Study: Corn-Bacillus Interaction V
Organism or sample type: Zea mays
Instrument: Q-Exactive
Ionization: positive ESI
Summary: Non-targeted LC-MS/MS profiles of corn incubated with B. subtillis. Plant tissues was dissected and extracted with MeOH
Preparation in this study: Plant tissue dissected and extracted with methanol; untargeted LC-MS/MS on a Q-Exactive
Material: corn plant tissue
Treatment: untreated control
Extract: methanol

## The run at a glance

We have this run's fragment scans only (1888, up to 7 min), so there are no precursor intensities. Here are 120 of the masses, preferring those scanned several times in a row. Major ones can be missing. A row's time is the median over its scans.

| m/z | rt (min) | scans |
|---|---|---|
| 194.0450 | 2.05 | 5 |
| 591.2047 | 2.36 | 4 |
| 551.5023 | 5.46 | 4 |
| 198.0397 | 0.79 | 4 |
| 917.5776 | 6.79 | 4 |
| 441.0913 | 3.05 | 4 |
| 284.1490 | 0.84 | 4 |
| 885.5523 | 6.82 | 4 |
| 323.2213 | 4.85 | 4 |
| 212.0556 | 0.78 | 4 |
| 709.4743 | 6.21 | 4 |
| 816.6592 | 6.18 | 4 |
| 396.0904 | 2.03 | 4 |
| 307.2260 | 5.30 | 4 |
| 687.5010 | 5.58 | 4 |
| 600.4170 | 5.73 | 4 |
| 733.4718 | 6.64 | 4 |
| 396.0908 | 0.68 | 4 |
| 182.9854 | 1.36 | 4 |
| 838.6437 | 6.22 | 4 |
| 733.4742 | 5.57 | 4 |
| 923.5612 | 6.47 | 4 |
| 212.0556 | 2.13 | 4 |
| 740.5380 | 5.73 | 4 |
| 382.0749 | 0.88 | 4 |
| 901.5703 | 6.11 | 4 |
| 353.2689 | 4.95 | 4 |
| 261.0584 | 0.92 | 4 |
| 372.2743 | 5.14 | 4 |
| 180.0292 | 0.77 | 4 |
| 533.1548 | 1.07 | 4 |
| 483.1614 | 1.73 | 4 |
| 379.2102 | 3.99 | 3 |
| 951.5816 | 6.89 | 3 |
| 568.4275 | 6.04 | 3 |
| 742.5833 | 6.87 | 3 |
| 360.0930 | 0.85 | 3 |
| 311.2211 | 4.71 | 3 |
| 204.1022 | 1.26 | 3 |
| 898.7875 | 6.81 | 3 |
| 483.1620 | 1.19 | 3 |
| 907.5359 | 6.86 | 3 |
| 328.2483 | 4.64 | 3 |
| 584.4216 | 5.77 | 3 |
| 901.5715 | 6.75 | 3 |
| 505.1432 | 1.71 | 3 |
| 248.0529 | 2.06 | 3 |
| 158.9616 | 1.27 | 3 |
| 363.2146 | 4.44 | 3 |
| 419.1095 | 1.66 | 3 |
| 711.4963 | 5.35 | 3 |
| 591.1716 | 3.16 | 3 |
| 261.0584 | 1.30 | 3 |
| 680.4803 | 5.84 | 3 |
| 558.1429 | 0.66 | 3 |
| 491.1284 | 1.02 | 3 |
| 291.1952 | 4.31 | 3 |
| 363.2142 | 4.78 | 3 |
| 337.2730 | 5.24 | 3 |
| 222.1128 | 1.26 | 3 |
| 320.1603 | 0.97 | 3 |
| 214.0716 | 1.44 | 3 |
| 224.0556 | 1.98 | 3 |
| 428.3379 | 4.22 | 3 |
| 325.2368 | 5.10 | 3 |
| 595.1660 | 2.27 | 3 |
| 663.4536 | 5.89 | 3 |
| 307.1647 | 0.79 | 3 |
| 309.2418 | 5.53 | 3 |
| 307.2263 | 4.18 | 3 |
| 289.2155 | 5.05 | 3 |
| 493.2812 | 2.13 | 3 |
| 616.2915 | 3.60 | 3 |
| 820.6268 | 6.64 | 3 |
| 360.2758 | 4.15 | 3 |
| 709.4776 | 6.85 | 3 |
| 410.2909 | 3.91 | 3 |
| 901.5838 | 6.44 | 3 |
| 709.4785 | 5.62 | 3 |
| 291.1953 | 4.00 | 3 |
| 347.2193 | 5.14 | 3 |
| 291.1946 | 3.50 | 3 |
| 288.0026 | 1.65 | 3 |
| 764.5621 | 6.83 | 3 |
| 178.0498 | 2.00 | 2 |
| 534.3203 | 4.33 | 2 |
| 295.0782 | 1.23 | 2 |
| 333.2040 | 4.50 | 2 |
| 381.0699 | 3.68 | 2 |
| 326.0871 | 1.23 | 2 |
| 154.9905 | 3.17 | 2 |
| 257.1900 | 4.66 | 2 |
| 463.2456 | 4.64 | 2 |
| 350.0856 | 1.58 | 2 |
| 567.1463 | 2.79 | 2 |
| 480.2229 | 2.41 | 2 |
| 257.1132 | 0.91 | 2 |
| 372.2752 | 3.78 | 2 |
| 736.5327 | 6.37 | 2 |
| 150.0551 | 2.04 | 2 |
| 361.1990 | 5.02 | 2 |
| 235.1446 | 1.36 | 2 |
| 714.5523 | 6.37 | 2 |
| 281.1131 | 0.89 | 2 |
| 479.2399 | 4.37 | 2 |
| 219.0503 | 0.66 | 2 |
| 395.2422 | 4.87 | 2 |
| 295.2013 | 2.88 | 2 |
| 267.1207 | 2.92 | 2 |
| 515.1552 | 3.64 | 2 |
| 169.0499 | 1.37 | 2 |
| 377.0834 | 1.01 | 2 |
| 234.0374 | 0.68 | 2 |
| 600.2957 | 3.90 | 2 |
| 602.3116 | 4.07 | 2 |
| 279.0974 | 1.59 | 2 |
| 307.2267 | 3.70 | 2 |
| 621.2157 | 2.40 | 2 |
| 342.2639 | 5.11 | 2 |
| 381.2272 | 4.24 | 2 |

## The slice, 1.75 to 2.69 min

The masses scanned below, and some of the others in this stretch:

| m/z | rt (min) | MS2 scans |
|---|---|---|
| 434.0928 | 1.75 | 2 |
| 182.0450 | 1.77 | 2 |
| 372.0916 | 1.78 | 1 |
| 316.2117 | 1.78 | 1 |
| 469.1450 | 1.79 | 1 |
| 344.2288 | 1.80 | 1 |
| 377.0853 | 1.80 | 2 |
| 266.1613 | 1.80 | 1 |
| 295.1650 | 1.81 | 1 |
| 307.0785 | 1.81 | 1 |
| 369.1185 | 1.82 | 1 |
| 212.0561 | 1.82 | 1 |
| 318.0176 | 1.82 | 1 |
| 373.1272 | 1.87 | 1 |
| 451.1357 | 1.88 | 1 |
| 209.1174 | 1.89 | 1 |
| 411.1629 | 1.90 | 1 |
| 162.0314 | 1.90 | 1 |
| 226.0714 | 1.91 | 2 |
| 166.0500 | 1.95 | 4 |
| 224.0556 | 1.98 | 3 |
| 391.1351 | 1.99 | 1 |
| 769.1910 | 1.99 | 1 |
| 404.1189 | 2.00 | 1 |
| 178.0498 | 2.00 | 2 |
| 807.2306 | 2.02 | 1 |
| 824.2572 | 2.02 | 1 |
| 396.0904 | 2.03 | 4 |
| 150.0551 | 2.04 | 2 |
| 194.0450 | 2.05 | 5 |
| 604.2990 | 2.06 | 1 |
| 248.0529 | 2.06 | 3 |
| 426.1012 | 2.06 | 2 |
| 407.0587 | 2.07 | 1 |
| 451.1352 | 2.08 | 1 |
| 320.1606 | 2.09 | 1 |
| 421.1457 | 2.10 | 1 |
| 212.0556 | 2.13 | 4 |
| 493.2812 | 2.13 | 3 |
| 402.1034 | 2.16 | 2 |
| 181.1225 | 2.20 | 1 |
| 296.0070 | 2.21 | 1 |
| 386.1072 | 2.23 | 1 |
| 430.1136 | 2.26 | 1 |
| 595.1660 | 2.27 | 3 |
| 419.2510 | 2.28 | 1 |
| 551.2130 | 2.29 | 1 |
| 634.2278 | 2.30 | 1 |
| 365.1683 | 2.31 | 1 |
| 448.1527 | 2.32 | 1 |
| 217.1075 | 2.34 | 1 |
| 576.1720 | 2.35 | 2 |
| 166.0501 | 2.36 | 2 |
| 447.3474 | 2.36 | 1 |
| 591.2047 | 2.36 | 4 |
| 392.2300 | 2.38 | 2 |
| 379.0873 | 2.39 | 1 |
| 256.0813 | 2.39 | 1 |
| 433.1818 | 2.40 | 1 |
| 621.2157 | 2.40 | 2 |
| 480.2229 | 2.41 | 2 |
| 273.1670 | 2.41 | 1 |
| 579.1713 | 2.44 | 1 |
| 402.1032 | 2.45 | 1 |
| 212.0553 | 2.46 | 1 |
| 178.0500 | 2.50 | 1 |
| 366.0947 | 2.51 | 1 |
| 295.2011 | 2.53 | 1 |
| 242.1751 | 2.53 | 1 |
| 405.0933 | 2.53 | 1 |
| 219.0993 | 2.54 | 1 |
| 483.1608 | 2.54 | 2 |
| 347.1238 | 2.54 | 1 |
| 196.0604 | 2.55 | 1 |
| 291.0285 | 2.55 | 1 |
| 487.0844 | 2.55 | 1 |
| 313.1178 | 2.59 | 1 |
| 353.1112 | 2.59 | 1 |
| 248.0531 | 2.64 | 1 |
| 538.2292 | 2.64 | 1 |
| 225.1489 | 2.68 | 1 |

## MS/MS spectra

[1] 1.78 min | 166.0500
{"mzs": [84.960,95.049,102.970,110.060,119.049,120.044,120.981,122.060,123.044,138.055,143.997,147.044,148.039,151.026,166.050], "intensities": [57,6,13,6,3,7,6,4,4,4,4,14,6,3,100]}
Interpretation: Composition C8H8NO3+; not identified further. Possibly formed in the source.

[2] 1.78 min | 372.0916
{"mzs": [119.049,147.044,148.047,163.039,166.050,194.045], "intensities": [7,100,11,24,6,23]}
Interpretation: Tentative composition C15H18NO10+.
Fragment ions: 119.049 C8H7O+; 147.044 C9H7O2+; 163.039 C9H7O3+; 166.050 C8H8NO3+; 194.045 C9H8NO4+

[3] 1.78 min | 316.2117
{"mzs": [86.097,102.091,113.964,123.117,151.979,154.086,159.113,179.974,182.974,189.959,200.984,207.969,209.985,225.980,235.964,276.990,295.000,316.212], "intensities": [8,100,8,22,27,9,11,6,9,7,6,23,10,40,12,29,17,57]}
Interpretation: Tentative composition C16H30NO5+. A better scan would help confirm this.

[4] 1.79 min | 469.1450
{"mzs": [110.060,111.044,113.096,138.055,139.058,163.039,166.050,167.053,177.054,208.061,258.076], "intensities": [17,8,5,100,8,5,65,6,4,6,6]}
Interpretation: Likely metal adduct ion.

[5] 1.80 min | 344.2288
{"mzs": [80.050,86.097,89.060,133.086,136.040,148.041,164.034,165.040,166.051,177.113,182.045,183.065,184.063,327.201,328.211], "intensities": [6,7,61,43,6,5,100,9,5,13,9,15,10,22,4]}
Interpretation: Composition C14H34NO8+; not identified further. Likely class: Organooxygen compounds.
Fragment ions: 89.060 C4H9O2+; 133.086 C6H13O3+; 177.113 C8H17O4+; 183.065 C9H11O4+; 327.201 C14H31O8+ (NH3 lost)

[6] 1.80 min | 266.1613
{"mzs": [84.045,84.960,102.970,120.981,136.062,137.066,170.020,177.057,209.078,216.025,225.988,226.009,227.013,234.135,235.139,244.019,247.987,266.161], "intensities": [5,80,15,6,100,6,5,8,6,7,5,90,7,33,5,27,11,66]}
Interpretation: Tentative composition C12H20N5O2+. Much of the strong signal is not assigned to this ion.

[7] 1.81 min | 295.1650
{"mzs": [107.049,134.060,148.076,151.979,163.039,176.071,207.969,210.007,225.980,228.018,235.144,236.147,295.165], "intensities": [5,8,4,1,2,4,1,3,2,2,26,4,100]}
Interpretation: Tentatively H-Tyr-Leu-OH, CC(C)CC(NC(=O)C(N)Cc1ccc(O)cc1)C(=O)O or a related isomer (C15H22N2O4, [M+H]+). A better scan would help confirm this.
Possible structures for C15H22N2O4 [M+H]+ (probability): H-Tyr-Leu-OH, CC(C)CC(NC(=O)C(N)Cc1ccc(O)cc1)C(=O)O (5%); H-Tyr-Ile-OH, CCC(C)C(NC(=O)C(N)Cc1ccc(O)cc1)C(=O)O (5%); CCCCC(NC(=O)C(N)Cc1ccc(O)cc1)C(=O)O (3%); something else (87%)
Fragment ions: 107.049 C7H7O+; 134.060 C8H8NO+; 148.076 C9H10NO+; 163.039 C9H7O3+; 176.071 C10H10NO2+; 235.144 C13H19N2O2+ (C2H4O2 lost); 295.165 precursor

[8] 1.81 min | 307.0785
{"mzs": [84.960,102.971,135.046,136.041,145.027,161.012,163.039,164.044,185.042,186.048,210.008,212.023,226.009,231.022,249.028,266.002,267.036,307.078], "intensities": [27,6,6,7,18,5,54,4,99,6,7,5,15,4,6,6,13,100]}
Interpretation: Probably not a sample metabolite as such: calcium adduct ion, CaC13H19N2O2S+.

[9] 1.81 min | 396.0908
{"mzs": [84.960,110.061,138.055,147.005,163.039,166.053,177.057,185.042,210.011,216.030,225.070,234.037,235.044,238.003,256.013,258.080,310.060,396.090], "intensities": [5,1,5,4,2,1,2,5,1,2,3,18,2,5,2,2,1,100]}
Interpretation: Likely DIMBOA + O-Hex, COc1ccc2c(c1)OC(OC1OC(CO)C(O)C(O)C1O)C(=O)N2O or a close isomer (C15H19NO10, [M+Na]+).
Fragment ions: 110.061 C6H8NO+; 138.055 C7H8NO2+; 147.005 C6H4NaO3+; 163.039 C9H7O3+; 177.057 C13H7N+•; 185.042 C6H10NaO5+; 216.030 C11H6NO4+; 234.037 C9H9NNaO5+; 396.090 precursor

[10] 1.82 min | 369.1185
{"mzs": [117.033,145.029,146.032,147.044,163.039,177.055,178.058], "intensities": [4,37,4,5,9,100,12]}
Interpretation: Tentatively 3-O-Feruloylquinic acid, COc1cc(C=CC(=O)OC2CC(O)(C(=O)O)CC(O)C2O)ccc1O (C17H20O9, [M+H]+). Likely class: Organooxygen compounds.
Possible structures for C17H20O9 [M+H]+ (probability): 3-O-Feruloylquinic acid, COc1cc(C=CC(=O)OC2CC(O)(C(=O)O)CC(O)C2O)ccc1O (69%); COc1ccc(C=CC(=O)OC2CC(O)(C(=O)O)CC(O)C2O)cc1O (8%); 4-Feruloylquinic acid, COc1cc(C=CC(=O)OC2C(O)CC(O)(C(=O)O)CC2O)ccc1O (4%); something else (19%)
Fragment ions: 117.033 C8H5O+; 145.029 C9H5O2+; 147.044 C9H7O2+; 163.039 C9H7O3+; 177.055 C10H9O3+

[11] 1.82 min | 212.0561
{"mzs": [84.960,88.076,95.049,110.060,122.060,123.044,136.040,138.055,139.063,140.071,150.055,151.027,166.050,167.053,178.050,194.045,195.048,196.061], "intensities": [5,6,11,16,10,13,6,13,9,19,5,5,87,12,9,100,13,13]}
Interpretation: Tentatively DIMBOA, COc1ccc2c(c1)OC(O)C(=O)N2O (C9H9NO5, [M+H]+).
Possible structures for C9H9NO5 [M+H]+ (probability): DIMBOA, COc1ccc2c(c1)OC(O)C(=O)N2O (56%); N-hydroxy-N-(2-hydroxy-4-methoxyphenyl)-2-oxoacetamide, COc1ccc(N(O)C(=O)C=O)c(O)c1 (4%); something else (40%)
Fragment ions: 95.049 C6H7O+; 110.060 C6H8NO+; 122.060 C7H8NO+ (C2H2O4 lost); 123.044 C7H7O2+ (C2H3NO3 lost); 136.040 C7H6NO2+ (C2H4O3 lost); 138.055 C7H8NO2+ (C2H2O3 lost); 140.071 C7H10NO2+ (C2O3 lost); 150.055 C8H8NO2+ (CH2O3 lost); 166.050 C8H8NO3+ (CH2O2 lost); 194.045 C9H8NO4+ (H2O lost)

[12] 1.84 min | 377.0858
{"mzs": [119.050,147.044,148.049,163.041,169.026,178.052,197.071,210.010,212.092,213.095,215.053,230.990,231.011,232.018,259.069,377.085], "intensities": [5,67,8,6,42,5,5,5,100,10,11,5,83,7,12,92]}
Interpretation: Tentative composition C16H18NaO9+.
Fragment ions: 147.044 C9H7O2+; 169.026 C9H6NaO2+; 215.053 C7H12NaO6+; 231.011 C6H8NaO8+; 377.085 precursor

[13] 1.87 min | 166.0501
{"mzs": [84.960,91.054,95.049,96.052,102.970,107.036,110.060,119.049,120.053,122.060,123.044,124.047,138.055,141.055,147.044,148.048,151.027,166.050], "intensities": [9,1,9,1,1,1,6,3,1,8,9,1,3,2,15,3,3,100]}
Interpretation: Composition C8H8NO3+; not identified further. Possibly formed in the source.
Fragment ions: 91.054 C7H7+ (CHNO3 lost); 95.049 C6H7O+ (C2HNO2 lost); 110.060 C6H8NO+ (C2O2 lost); 122.060 C7H8NO+ (CO2 lost); 123.044 C7H7O2+ (HNCO lost); 138.055 C7H8NO2+ (CO lost); 151.027 C7H5NO3+•; 166.050 precursor

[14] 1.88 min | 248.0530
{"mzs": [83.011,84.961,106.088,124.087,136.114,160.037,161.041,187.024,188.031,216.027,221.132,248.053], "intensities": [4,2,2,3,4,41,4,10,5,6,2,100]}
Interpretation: Tentative composition C10H11NNaO5+.
Fragment ions: 83.011 C2H4NaO2+; 160.037 C7H7NNaO2+ (C3H4O3 lost); 187.024 C8H6NNaO3+•; 188.031 C8H7NNaO3+ (C2H4O2 lost); 216.027 C9H7NNaO4+ (CH4O lost); 248.053 precursor

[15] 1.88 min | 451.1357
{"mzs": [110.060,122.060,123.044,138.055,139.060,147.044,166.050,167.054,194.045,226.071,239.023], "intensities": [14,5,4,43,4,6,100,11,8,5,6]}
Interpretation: Tentative composition C20H23N2O10+.
Fragment ions: 110.060 C6H8NO+; 122.060 C7H8NO+; 123.044 C7H7O2+; 138.055 C7H8NO2+; 147.044 C9H7O2+; 166.050 C8H8NO3+; 194.045 C9H8NO4+; 226.071 C10H12NO5+

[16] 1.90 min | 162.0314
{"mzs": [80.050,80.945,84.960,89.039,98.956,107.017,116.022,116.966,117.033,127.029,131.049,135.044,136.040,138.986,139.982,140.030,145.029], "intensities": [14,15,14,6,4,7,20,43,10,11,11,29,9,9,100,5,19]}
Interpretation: Fragments with one fitting formula: 89.039 C7H5+, 80.050 C5H6N+. No formula scored well. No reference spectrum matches.

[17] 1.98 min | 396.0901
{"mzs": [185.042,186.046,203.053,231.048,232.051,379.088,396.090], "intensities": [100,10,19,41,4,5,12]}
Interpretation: Likely DIMBOA + O-Hex, COc1ccc2c(c1)OC(OC1OC(CO)C(O)C(O)C1O)C(=O)N2O or a close isomer (C15H19NO10, [M+Na]+).
Fragment ions: 185.042 C6H10NaO5+; 203.053 C6H12NaO6+; 231.048 C7H12NaO7+; 396.090 precursor

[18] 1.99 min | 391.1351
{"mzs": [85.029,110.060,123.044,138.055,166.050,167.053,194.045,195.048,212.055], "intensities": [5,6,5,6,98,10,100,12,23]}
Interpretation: Appears at about the same time as scan 9, and together they fit one molecule, C15H19NO10, as [M+Na]+ there and [M+NH4]+ here. DIMBOA + O-Hex, COc1ccc2c(c1)OC(OC1OC(CO)C(O)C(O)C1O)C(=O)N2O or a close isomer (C15H19NO10, [M+NH4]+). Likely class: Organooxygen compounds.
Fragment ions: 85.029 C4H5O2+; 110.060 C6H8NO+; 123.044 C7H7O2+; 138.055 C7H8NO2+; 166.050 C8H8NO3+; 194.045 C9H8NO4+; 212.055 C9H10NO5+

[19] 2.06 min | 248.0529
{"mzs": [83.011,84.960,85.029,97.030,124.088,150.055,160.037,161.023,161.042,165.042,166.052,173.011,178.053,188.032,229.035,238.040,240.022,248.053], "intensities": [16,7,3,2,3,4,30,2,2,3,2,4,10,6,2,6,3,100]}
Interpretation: Ion C10H11NNaO5+, likely [M+Na]+ of C10H11NO5; structure open. This ion alone may not settle the call.
Fragment ions: 83.011 C2H4NaO2+; 85.029 C4H5O2+; 97.030 C5H5O2+; 150.055 C8H8NO2+ (C2H3NaO3 lost); 160.037 C7H7NNaO2+ (C3H4O3 lost); 161.023 C9H5O3+; 188.032 C8H7NNaO3+ (C2H4O2 lost); 248.053 precursor

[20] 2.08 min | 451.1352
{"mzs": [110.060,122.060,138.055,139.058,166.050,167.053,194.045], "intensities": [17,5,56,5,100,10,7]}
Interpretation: Tentative composition C20H23N2O10+.
Fragment ions: 110.060 C6H8NO+; 122.060 C7H8NO+; 138.055 C7H8NO2+; 166.050 C8H8NO3+; 194.045 C9H8NO4+

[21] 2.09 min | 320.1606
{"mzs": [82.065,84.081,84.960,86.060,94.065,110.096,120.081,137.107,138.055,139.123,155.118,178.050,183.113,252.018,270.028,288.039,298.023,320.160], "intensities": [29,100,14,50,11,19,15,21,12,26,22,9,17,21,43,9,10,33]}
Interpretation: Ion C16H22N3O4+, likely [M+H]+ of C16H21N3O4; structure open. A better scan would help confirm this.
Possible structures for C16H21N3O4 [M+H]+ (probability): Gly-Phe-Pro, NCC(=O)NC(Cc1ccccc1)C(=O)N1CCCC1C(=O)O (33%); Phe-Gly-Pro, NC(Cc1ccccc1)C(=O)NCC(=O)N1CCCC1C(=O)O (7%); something else (60%)
Fragment ions: 82.065 C5H8N+; 84.081 C5H10N+; 86.060 C4H8NO+; 94.065 C6H8N+; 110.096 C7H12N+; 120.081 C8H10N+; 137.107 C8H13N2+; 138.055 C7H8NO2+; 139.123 C8H15N2+; 155.118 C8H15N2O+; 178.050 C9H8NO3+; 183.113 C9H15N2O2+; 320.160 precursor

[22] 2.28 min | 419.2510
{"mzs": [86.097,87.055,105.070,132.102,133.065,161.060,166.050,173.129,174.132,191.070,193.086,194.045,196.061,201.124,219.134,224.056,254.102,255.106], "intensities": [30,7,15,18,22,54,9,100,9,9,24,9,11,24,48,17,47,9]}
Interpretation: Ion C18H35N4O7+, likely [M+H]+ of C18H34N4O7; structure open. A better scan would help confirm this.
Fragment ions: 86.097 C5H12N+; 87.055 C3H7N2O+; 105.070 C8H9+; 132.102 C6H14NO2+; 133.065 C9H9O+; 161.060 C10H9O2+; 166.050 C8H8NO3+; 173.129 C8H17N2O2+; 191.070 C11H11O3+; 193.086 C11H13O3+; 194.045 C9H8NO4+; 196.061 C9H10NO4+; 201.124 C9H17N2O3+; 219.134 C9H19N2O4+; 224.056 C10H10NO5+

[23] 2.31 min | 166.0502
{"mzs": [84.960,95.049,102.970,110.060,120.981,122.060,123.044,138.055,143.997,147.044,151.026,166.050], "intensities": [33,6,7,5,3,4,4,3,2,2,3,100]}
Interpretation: Composition C8H8NO3+; not identified further. Possibly formed in the source.

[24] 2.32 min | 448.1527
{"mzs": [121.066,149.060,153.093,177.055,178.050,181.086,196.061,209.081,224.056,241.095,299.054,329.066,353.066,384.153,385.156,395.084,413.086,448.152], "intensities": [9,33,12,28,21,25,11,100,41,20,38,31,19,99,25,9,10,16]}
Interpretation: Candidate ion formulas, none certain: C21H26N3O6S+, score 0.23. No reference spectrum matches.

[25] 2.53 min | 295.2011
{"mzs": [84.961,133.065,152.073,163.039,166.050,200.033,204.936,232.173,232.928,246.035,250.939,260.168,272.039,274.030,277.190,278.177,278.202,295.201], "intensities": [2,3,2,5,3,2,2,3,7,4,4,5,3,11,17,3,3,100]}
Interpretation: Mass differences fit H2O to 277.190. No formula scored well. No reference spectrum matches.

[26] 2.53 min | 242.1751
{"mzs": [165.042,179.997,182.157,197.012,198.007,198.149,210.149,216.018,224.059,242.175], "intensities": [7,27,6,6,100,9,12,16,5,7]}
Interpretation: Tentative composition C13H24NO3+. Much of the strong signal is not assigned to this ion.

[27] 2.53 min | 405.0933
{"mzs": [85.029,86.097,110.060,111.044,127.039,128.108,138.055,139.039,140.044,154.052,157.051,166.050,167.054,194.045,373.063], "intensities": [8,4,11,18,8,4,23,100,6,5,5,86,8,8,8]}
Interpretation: Fragments with one fitting formula: 85.029 C4H5O2+. No formula scored well. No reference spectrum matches.

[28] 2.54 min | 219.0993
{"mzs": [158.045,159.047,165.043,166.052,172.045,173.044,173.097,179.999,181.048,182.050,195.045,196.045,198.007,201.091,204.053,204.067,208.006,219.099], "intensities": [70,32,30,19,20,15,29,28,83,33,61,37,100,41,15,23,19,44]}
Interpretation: Composition C11H16NaO3+; not identified further. This ion alone may not settle the call. Much of the strong signal is not assigned to this ion.

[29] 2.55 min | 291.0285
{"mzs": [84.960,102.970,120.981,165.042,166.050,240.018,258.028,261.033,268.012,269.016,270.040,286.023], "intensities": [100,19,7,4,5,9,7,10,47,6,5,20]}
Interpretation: Probably not a sample metabolite as such: calcium adduct ion, CaC11H11N2O5+.

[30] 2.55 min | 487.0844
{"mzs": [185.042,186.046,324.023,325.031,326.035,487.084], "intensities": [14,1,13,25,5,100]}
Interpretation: Tentatively Hyperoside, O=c1c(OC2OC(CO)C(O)C(O)C2O)c(-c2ccc(O)c(O)c2)oc2cc(O)cc(O)c12 or a related isomer (C21H20O12, [M+Na]+). Likely class: Flavonoids.
Fragment ions: 185.042 C6H10NaO5+; 324.023 C15H9NaO7+•; 325.031 C15H10NaO7+; 487.084 precursor

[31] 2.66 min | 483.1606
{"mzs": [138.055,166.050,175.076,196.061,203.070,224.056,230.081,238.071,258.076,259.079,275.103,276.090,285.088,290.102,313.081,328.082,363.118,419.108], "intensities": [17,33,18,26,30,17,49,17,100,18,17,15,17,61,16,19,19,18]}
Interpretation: Tentative composition C21H27N2O11+.
Fragment ions: 138.055 C7H8NO2+; 166.050 C8H8NO3+; 175.076 C11H11O2+; 196.061 C9H10NO4+; 203.070 C12H11O3+; 224.056 C10H10NO5+; 230.081 C13H12NO3+; 238.071 C11H12NO5+; 258.076 C14H12NO4+; 275.103 C14H15N2O4+; 285.088 C15H13N2O4+; 290.102 C15H16NO5+; 313.081 C13H15NO8+•; 363.118 C17H19N2O7+; 419.108 C19H19N2O9+

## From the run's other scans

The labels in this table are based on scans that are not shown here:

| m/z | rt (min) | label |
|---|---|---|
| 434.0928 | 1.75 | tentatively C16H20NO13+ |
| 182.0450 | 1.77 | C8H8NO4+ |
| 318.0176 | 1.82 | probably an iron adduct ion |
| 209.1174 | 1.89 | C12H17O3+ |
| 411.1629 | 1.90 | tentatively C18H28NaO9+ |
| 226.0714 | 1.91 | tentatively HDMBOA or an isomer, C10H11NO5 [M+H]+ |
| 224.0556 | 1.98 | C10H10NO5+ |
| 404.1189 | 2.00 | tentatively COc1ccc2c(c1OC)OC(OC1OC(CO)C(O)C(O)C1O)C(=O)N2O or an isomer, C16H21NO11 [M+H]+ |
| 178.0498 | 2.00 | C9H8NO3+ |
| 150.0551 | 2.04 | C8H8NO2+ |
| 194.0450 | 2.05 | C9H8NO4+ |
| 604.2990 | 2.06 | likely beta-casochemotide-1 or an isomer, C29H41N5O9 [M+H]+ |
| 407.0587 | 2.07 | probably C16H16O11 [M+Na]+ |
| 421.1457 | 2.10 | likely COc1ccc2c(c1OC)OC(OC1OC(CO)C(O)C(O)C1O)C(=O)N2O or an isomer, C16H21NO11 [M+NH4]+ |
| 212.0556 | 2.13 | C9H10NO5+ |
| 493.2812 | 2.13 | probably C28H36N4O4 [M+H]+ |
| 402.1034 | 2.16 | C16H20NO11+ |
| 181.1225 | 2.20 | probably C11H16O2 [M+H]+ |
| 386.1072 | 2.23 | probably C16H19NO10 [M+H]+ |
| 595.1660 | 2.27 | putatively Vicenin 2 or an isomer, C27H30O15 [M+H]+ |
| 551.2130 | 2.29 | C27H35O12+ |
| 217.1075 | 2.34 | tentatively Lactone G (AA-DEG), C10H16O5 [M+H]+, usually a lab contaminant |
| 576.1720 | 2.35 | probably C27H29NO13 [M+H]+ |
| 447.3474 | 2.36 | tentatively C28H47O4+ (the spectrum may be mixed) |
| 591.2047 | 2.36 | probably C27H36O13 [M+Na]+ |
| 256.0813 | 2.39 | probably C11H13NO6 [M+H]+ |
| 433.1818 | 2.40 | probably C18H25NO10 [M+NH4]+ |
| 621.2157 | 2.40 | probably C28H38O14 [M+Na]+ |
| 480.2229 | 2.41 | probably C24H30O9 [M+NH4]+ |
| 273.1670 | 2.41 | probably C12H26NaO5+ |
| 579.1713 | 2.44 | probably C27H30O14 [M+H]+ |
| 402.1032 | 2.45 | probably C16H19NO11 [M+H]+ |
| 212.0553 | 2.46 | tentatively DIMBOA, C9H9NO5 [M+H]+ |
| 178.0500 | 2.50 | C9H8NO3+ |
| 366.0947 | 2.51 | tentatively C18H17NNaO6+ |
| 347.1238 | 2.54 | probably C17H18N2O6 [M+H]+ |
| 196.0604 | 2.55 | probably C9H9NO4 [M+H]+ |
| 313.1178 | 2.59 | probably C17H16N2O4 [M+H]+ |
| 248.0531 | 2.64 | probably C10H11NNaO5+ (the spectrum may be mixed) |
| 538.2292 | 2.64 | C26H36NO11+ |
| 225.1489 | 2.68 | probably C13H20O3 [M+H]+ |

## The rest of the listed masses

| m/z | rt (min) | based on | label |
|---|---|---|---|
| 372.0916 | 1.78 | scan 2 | tentatively C15H18NO10+ |
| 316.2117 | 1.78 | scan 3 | tentatively C16H30NO5+ |
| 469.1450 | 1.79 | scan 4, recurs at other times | probably a metal adduct ion (perhaps background, or a peak's tail) |
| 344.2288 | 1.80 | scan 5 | C14H34NO8+ |
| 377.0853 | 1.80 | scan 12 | tentatively C16H18NaO9+ |
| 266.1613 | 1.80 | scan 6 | tentatively C12H20N5O2+ (the spectrum may be mixed) |
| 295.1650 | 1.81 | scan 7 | tentatively H-Tyr-Leu-OH or an isomer, C15H22N2O4 [M+H]+ |
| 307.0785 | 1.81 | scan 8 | probably a calcium adduct ion |
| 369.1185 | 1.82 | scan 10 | tentatively 3-O-Feruloylquinic acid, C17H20O9 [M+H]+ |
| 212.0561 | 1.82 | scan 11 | tentatively DIMBOA, C9H9NO5 [M+H]+ |
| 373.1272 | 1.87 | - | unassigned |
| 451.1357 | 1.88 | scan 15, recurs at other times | tentatively C20H23N2O10+ (perhaps background, or a peak's tail) |
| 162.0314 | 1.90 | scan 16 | unassigned |
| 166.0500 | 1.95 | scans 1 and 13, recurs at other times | probably C8H8NO3+ (perhaps background, or a peak's tail) |
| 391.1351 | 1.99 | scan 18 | DIMBOA + O-Hex or an isomer, C15H19NO10 [M+NH4]+ |
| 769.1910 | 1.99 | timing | probably [2M+Na]+ of the molecule that gives 391.1351 (DIMBOA + O-Hex or an isomer) |
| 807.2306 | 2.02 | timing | probably [2M+H]+ of the molecule that gives 421.1457 (C16H21NO11) |
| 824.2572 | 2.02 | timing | probably [2M+NH4]+ of the molecule that gives 421.1457 (C16H21NO11) |
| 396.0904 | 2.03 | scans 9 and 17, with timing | probably [M+Na]+ of the molecule that gives 391.1351 (DIMBOA + O-Hex or an isomer) |
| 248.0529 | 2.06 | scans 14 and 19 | probably C10H11NO5 [M+Na]+ |
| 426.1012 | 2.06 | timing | probably [M+Na]+ of the molecule that gives 421.1457 (C16H21NO11) |
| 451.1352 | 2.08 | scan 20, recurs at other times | tentatively C20H23N2O10+ (perhaps background, or a peak's tail) |
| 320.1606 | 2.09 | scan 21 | probably C16H21N3O4 [M+H]+ |
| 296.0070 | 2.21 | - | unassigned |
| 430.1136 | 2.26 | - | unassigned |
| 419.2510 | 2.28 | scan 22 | probably C18H34N4O7 [M+H]+ |
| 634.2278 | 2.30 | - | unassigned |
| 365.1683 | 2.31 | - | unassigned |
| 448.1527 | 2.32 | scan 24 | unassigned |
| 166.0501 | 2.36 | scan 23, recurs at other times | probably C8H8NO3+ (perhaps background, or a peak's tail) |
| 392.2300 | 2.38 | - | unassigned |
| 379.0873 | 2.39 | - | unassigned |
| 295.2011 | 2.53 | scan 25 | unassigned |
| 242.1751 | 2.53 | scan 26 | tentatively C13H24NO3+ (the spectrum may be mixed) |
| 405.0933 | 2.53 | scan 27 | unassigned |
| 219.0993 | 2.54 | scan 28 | probably C11H16NaO3+ (the spectrum may be mixed) |
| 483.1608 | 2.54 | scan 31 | tentatively C21H27N2O11+ |
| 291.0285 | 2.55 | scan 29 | probably a calcium adduct ion |
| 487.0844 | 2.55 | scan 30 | tentatively Hyperoside or an isomer, C21H20O12 [M+Na]+ |
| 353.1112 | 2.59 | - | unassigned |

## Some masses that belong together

- At 1.99 min, 3 masses probably come from one molecule, DIMBOA + O-Hex or an isomer (C15H19NO10): 391.1351 [M+NH4]+, 396.0904 [M+Na]+ and 769.1910 [2M+Na]+.
- At 2.10 min, 4 masses probably come from one molecule, likely COc1ccc2c(c1OC)OC(OC1OC(CO)C(O)C(O)C1O)C(=O)N2O or an isomer (C16H21NO11): 421.1457 [M+NH4]+, 426.1012 [M+Na]+, 807.2306 [2M+H]+ and 824.2572 [2M+NH4]+.